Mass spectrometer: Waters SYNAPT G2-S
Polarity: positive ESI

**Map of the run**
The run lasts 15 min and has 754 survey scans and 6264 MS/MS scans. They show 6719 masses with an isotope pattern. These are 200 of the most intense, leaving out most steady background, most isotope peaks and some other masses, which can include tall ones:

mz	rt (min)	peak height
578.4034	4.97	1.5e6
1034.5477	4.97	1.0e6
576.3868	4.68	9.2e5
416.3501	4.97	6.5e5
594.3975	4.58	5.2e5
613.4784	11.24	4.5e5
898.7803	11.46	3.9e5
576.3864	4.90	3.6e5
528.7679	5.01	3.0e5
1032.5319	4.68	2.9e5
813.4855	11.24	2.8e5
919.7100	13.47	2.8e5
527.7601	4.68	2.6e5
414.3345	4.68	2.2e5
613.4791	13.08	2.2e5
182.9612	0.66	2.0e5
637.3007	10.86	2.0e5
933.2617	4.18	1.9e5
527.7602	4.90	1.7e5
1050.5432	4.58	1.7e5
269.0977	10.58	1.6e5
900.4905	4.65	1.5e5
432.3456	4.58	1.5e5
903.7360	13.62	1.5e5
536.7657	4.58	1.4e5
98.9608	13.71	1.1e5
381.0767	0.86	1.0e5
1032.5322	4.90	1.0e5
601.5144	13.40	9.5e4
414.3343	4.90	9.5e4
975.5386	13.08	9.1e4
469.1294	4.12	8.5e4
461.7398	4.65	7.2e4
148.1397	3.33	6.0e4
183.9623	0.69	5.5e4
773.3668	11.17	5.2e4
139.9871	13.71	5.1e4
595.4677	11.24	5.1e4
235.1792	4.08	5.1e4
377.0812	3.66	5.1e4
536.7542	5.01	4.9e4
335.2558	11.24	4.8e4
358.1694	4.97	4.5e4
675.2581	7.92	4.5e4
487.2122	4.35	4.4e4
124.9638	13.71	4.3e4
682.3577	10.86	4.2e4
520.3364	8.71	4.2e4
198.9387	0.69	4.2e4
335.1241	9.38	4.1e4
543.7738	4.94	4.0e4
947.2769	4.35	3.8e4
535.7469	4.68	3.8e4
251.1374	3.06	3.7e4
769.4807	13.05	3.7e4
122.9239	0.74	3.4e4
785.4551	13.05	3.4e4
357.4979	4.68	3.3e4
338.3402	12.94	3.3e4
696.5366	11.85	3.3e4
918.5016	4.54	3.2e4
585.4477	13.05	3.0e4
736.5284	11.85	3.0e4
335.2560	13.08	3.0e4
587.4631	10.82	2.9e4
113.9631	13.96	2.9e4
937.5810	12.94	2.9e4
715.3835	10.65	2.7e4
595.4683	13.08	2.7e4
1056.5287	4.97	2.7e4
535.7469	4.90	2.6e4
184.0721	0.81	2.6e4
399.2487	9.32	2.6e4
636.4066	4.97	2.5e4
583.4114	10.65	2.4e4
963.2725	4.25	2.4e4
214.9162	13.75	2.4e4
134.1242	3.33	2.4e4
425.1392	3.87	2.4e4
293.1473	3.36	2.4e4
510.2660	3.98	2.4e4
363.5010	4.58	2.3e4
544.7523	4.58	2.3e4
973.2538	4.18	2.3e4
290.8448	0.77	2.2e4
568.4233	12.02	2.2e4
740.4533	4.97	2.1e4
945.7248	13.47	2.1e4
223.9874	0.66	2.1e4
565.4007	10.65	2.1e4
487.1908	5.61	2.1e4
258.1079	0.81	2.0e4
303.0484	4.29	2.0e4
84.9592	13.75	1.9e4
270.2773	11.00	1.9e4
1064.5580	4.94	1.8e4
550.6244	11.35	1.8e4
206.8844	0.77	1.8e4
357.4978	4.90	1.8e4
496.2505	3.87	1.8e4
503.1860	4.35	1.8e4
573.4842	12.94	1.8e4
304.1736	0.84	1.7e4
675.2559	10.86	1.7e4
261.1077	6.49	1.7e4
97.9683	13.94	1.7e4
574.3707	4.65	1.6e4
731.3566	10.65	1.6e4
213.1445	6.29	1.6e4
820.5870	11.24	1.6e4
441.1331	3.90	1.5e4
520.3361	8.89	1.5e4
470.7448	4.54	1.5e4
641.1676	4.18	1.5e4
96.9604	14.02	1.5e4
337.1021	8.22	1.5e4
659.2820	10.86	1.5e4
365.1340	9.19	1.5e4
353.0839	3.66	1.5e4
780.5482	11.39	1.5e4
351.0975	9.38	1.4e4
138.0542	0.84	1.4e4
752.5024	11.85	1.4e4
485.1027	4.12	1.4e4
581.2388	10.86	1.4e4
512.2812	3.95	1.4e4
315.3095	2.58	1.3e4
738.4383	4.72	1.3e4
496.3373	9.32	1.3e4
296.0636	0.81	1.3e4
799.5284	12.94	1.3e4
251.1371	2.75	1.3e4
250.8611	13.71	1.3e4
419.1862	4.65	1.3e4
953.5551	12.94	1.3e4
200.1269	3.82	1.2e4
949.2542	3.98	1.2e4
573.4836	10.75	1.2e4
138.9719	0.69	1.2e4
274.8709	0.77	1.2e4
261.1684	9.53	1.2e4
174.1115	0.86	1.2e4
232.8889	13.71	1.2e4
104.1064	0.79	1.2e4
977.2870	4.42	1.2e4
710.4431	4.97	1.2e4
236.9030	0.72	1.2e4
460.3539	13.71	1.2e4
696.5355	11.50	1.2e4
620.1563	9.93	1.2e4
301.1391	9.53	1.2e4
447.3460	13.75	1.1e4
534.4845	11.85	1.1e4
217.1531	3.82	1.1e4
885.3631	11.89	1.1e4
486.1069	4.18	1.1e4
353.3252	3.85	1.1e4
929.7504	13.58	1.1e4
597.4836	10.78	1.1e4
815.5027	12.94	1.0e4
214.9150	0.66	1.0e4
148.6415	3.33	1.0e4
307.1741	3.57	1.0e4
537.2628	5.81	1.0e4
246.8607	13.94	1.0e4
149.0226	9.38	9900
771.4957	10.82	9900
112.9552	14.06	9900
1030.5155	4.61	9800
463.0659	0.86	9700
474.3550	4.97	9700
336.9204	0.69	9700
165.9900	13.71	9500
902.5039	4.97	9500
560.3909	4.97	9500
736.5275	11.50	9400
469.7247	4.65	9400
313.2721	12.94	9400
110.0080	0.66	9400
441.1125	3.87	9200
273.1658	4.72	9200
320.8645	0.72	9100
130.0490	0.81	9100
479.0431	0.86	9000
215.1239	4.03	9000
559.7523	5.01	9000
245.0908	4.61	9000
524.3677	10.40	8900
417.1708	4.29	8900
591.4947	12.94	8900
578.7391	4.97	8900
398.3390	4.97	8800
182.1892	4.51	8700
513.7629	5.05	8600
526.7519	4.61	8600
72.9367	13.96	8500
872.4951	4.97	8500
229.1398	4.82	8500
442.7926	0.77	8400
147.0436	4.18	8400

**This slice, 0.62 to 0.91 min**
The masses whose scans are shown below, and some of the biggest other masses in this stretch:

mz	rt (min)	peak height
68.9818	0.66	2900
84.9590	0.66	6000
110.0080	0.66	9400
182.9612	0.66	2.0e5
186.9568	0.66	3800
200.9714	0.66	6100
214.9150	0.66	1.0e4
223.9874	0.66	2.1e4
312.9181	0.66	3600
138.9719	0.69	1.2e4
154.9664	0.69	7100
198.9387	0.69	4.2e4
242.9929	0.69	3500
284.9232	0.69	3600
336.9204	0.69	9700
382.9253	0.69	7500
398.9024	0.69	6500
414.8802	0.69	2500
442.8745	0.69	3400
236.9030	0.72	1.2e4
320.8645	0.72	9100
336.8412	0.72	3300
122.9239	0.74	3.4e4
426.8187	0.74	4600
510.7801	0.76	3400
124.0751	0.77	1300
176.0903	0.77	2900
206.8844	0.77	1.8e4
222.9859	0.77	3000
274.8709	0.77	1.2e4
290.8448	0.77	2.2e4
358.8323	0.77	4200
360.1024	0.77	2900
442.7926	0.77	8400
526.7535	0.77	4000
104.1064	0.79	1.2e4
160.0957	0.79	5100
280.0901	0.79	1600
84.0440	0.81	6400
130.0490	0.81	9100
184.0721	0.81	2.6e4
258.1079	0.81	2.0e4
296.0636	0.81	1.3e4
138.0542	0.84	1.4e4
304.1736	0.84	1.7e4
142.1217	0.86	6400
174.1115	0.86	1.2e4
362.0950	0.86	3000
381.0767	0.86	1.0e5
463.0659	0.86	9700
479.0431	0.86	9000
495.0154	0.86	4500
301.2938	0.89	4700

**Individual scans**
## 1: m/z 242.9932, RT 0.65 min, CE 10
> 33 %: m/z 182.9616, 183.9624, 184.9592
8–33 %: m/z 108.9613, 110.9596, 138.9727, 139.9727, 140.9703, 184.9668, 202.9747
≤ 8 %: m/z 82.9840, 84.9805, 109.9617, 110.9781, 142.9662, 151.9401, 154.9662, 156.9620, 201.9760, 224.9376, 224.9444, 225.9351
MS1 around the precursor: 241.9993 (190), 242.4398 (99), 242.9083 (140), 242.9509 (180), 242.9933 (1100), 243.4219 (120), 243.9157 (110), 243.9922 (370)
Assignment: Reads as inorganic or metal-containing ion. The spectrum may be mixed.

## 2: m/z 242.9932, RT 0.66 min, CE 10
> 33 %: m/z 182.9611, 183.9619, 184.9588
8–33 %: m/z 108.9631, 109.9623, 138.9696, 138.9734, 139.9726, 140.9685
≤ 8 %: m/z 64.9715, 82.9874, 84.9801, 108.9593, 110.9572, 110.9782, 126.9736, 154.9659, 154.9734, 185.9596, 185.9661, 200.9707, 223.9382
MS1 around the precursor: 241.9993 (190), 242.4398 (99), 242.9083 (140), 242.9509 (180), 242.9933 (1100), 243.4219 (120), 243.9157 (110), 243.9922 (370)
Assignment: Reads as inorganic or metal-containing ion. The spectrum may be mixed.

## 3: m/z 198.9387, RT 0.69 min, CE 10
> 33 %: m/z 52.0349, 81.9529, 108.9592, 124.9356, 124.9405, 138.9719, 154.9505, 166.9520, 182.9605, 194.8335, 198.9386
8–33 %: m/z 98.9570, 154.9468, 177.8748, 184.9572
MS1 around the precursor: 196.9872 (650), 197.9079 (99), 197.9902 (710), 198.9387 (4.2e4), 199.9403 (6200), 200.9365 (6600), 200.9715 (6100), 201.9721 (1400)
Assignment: Precursor loses CO2 to 154.9505, C2H2O3 to 124.9405.

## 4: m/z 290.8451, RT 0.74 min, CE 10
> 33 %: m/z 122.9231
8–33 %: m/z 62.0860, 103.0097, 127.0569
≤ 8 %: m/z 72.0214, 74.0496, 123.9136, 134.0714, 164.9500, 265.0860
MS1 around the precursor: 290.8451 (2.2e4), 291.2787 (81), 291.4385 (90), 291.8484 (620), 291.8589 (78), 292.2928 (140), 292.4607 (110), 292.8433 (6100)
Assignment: Reads as inorganic or metal-containing ion. This scan alone may not settle the call.

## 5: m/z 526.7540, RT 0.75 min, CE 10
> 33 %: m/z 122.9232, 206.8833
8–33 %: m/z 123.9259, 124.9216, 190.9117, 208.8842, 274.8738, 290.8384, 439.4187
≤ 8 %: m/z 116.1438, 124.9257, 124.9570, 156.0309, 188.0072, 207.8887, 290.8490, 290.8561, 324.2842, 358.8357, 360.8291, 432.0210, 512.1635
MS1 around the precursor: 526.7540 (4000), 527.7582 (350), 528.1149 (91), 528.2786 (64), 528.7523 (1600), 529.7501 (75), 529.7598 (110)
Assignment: Reads as inorganic or metal-containing ion.

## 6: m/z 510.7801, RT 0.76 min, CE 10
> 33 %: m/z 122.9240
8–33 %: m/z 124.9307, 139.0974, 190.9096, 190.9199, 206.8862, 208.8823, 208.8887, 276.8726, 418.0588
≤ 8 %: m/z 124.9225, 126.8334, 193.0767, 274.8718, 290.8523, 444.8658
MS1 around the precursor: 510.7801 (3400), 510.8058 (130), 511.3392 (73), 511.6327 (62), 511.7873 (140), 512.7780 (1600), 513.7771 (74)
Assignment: Reads as inorganic or metal-containing ion.

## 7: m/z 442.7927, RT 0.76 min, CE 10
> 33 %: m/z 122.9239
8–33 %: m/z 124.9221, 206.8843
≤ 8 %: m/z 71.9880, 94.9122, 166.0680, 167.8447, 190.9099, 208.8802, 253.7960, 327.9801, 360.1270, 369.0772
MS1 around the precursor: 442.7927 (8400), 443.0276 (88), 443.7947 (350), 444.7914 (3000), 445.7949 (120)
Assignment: Reads as inorganic or metal-containing ion.

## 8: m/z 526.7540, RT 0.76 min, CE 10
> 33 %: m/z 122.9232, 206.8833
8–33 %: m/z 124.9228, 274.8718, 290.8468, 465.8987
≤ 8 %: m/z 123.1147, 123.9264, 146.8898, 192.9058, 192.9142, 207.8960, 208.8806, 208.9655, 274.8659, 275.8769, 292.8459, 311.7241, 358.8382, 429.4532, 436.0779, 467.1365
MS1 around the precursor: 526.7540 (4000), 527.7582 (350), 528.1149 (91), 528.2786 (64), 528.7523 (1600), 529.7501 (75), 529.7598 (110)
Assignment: Reads as inorganic or metal-containing ion.

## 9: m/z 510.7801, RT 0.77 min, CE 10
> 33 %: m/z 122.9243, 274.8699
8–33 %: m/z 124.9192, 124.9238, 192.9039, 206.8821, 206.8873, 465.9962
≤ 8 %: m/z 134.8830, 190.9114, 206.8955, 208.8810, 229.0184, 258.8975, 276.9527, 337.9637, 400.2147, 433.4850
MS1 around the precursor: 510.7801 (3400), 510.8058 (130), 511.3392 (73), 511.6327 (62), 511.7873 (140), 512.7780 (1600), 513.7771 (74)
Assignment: Reads as inorganic or metal-containing ion.

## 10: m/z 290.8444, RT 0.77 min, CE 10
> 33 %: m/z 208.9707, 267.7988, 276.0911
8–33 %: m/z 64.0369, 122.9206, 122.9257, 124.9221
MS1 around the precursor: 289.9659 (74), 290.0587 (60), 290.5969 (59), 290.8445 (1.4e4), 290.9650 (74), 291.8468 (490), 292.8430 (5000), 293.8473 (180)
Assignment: Reads as inorganic or metal-containing ion. This scan alone may not settle the call.

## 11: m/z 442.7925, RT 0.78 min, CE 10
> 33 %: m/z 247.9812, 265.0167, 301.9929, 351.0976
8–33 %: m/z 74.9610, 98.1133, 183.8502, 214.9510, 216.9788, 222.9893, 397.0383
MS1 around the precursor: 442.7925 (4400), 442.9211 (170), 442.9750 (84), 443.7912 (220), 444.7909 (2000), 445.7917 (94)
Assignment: Reads as inorganic or metal-containing ion. This scan alone may not settle the call.

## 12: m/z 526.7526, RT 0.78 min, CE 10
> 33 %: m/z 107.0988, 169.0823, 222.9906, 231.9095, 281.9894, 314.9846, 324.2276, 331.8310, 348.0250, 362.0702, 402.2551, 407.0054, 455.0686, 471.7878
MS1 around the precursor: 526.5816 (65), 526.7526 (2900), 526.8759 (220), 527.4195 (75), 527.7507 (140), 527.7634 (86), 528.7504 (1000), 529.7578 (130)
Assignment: Reads as inorganic or metal-containing ion. This scan alone may not settle the call.

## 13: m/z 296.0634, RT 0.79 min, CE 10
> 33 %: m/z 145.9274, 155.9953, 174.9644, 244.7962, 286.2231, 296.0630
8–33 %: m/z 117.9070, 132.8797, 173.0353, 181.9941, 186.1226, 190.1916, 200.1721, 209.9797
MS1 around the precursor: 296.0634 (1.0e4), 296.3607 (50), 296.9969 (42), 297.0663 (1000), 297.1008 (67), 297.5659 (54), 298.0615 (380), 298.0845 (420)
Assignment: Composition C8H20KNO6P+; not identified further. Another ion of the same compound would help confirm this. Some main peaks are unassigned, so the spectrum may be mixed.

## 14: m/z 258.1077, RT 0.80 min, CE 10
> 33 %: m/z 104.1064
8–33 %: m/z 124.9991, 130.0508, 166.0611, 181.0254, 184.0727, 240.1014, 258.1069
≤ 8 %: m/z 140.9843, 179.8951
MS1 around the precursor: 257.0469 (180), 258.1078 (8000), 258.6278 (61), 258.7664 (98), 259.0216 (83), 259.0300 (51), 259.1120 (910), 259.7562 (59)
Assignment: Comes out with scan 13, and the two masses fit one molecule, C8H20NO6P, as [M+K]+ there and [M+H]+ here. So this ion is probably C8H21NO6P+.
Fragment ions:
  258.1069 = C8H21NO6P+ precursor
  184.0727 = C5H15NO4P+ loss of C3H6O2
  181.0254 = C5H10O5P+
  166.0611 = C5H13NO3P+ loss of C3H8O3
  124.9991 = C2H6O4P+
  104.1064 = C5H14NO+

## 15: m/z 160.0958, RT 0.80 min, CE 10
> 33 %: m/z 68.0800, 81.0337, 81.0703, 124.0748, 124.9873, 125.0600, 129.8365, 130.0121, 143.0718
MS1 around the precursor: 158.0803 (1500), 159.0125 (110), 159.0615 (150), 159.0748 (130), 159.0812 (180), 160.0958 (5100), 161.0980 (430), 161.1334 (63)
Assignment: Composition C7H14NO3+; not identified further.
Fragment ions:
  125.0600 = C7H9O2+ loss of H2O + NH3
  124.0748 = C7H10NO+ loss of 2 H2O
  81.0703 = C6H9+ loss of CH5NO3
  81.0337 = C5H5O+

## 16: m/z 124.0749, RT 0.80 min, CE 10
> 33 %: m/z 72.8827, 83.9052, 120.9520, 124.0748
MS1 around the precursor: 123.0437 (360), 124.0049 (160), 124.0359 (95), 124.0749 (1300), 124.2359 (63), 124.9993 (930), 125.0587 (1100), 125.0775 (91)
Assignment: Appears at about the same time as scan 15, whose fragments include this mass, so it may be a piece formed before the scan. From this scan alone: Ion formula probably C7H10NO+. Some main peaks are unassigned, so the spectrum may be mixed.

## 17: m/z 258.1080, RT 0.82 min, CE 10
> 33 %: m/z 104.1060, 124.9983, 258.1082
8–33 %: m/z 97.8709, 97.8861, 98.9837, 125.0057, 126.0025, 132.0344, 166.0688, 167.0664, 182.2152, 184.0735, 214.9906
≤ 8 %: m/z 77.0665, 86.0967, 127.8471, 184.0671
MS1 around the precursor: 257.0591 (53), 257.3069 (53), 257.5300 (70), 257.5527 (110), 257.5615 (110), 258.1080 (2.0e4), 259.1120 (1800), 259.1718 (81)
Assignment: Elutes with scan 13, and together they fit one molecule, C8H20NO6P, as [M+K]+ there and [M+H]+ here. That would make the ion C8H21NO6P+.

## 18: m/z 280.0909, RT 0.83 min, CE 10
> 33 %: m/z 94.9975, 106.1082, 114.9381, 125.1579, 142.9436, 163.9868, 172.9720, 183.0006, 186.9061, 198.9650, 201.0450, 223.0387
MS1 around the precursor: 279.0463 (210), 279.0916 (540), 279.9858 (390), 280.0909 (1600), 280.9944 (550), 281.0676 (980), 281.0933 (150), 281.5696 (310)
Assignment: Appears at about the same time as scan 13, and together they fit one molecule, C8H20NO6P, as [M+K]+ there and [M+Na]+ here. The ion is then C8H20NNaO6P+.

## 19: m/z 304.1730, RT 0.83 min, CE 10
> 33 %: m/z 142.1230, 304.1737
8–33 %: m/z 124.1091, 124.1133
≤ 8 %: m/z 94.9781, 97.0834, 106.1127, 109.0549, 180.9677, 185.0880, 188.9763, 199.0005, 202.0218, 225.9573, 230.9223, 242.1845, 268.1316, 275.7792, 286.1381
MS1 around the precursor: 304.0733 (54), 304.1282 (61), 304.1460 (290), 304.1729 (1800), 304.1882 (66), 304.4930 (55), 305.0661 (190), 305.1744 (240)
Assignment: Precursor loses C6H10O5 to 142.1230.

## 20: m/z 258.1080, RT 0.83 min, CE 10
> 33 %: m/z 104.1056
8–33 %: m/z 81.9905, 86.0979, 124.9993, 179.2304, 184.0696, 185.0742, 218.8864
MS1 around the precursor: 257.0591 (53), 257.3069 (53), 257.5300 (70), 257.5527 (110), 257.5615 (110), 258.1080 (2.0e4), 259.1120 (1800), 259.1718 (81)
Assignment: Elutes with scan 13, and together they fit one molecule, C8H20NO6P, as [M+K]+ there and [M+H]+ here. The ion is then C8H21NO6P+.

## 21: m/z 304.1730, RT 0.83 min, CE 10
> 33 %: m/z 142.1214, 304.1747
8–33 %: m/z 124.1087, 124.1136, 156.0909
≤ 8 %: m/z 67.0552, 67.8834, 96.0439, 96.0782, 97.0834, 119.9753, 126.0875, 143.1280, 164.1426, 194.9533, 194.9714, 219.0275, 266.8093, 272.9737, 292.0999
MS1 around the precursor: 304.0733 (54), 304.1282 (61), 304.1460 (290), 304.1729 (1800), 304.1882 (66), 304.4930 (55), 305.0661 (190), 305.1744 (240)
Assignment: Precursor loses C6H10O5 to 142.1214.

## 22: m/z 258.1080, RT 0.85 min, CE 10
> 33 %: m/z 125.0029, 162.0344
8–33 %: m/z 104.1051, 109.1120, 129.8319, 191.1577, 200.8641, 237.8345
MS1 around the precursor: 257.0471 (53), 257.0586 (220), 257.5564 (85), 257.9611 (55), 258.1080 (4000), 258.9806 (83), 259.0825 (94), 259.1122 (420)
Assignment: Appears at about the same time as scan 13, and the two masses fit one molecule, C8H20NO6P, as [M+K]+ there and [M+H]+ here. So this ion is probably C8H21NO6P+.

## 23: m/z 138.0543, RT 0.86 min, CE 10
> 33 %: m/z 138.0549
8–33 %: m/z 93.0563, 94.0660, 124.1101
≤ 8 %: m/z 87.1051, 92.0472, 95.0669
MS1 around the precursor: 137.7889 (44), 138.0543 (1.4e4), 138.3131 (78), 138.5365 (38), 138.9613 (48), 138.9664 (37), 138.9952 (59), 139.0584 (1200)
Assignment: Composition C7H8NO2+; not identified further.

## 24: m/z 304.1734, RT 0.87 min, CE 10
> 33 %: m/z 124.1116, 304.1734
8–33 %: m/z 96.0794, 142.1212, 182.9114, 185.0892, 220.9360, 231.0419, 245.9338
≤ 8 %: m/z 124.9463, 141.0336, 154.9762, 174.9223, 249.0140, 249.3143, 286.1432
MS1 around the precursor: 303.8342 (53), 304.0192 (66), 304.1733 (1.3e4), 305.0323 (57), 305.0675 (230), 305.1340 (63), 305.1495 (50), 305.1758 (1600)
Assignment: Precursor loses C6H10O5 to 142.1212, C6H12O6 to 124.1116. Tentative formulas, best first: C14H26NO6+ 0.35.

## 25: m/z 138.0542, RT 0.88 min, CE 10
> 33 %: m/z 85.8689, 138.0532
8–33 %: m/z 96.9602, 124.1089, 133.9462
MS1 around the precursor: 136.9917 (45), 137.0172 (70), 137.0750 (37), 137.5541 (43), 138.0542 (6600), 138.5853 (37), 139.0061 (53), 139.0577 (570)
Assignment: Composition C7H8NO2+; not identified further. This scan alone may not settle the call. Some main peaks are unassigned, so the spectrum may be mixed.

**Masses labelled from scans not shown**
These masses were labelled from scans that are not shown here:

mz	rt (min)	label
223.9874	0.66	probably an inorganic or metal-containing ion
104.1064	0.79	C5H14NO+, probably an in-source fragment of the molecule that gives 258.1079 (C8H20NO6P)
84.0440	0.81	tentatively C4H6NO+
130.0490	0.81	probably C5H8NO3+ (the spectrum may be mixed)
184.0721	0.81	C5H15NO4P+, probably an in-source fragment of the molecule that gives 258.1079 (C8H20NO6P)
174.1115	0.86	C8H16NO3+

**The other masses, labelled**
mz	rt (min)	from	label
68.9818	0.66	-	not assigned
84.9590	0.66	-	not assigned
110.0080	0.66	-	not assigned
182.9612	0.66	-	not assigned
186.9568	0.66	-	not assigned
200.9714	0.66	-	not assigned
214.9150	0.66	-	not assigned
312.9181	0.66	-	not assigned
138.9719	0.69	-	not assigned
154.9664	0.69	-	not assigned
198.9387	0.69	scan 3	not assigned
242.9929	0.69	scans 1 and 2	probably an inorganic or metal-containing ion
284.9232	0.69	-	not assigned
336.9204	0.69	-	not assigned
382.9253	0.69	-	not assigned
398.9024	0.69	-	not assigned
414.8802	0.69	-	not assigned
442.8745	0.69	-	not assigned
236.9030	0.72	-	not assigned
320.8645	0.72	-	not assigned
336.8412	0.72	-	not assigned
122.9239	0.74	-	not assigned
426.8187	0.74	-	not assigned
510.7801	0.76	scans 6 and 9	probably an inorganic or metal-containing ion
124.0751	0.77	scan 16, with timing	C7H10NO+, probably an in-source fragment of the molecule that gives 160.0957 (C7H14NO3+)
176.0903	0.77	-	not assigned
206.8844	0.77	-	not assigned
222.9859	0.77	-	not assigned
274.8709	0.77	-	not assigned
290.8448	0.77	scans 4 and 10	probably an inorganic or metal-containing ion
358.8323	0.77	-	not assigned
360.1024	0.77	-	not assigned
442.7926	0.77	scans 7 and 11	probably an inorganic or metal-containing ion
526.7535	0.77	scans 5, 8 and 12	probably an inorganic or metal-containing ion
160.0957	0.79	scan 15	C7H14NO3+
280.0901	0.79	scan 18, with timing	probably [M+Na]+ of the molecule that gives 258.1079 (C8H20NO6P)
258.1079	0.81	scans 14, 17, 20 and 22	C8H21NO6P+, which with 280.0901, 296.0636, 104.1064 and 184.0721 fits [M+H]+ of C8H20NO6P
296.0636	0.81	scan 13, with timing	probably [M+K]+ of the molecule that gives 258.1079 (C8H20NO6P)
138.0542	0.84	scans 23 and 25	probably C7H8NO2+
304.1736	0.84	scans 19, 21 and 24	not assigned
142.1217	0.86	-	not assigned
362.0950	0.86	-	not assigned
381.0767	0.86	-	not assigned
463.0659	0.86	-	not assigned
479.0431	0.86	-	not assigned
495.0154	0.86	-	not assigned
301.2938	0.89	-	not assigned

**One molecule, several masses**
- At 0.81 min, 5 masses probably come from one molecule, C8H20NO6P: 258.1079 [M+H]+, 280.0901 [M+Na]+, 296.0636 [M+K]+, 104.1064 fragment and 184.0721 fragment.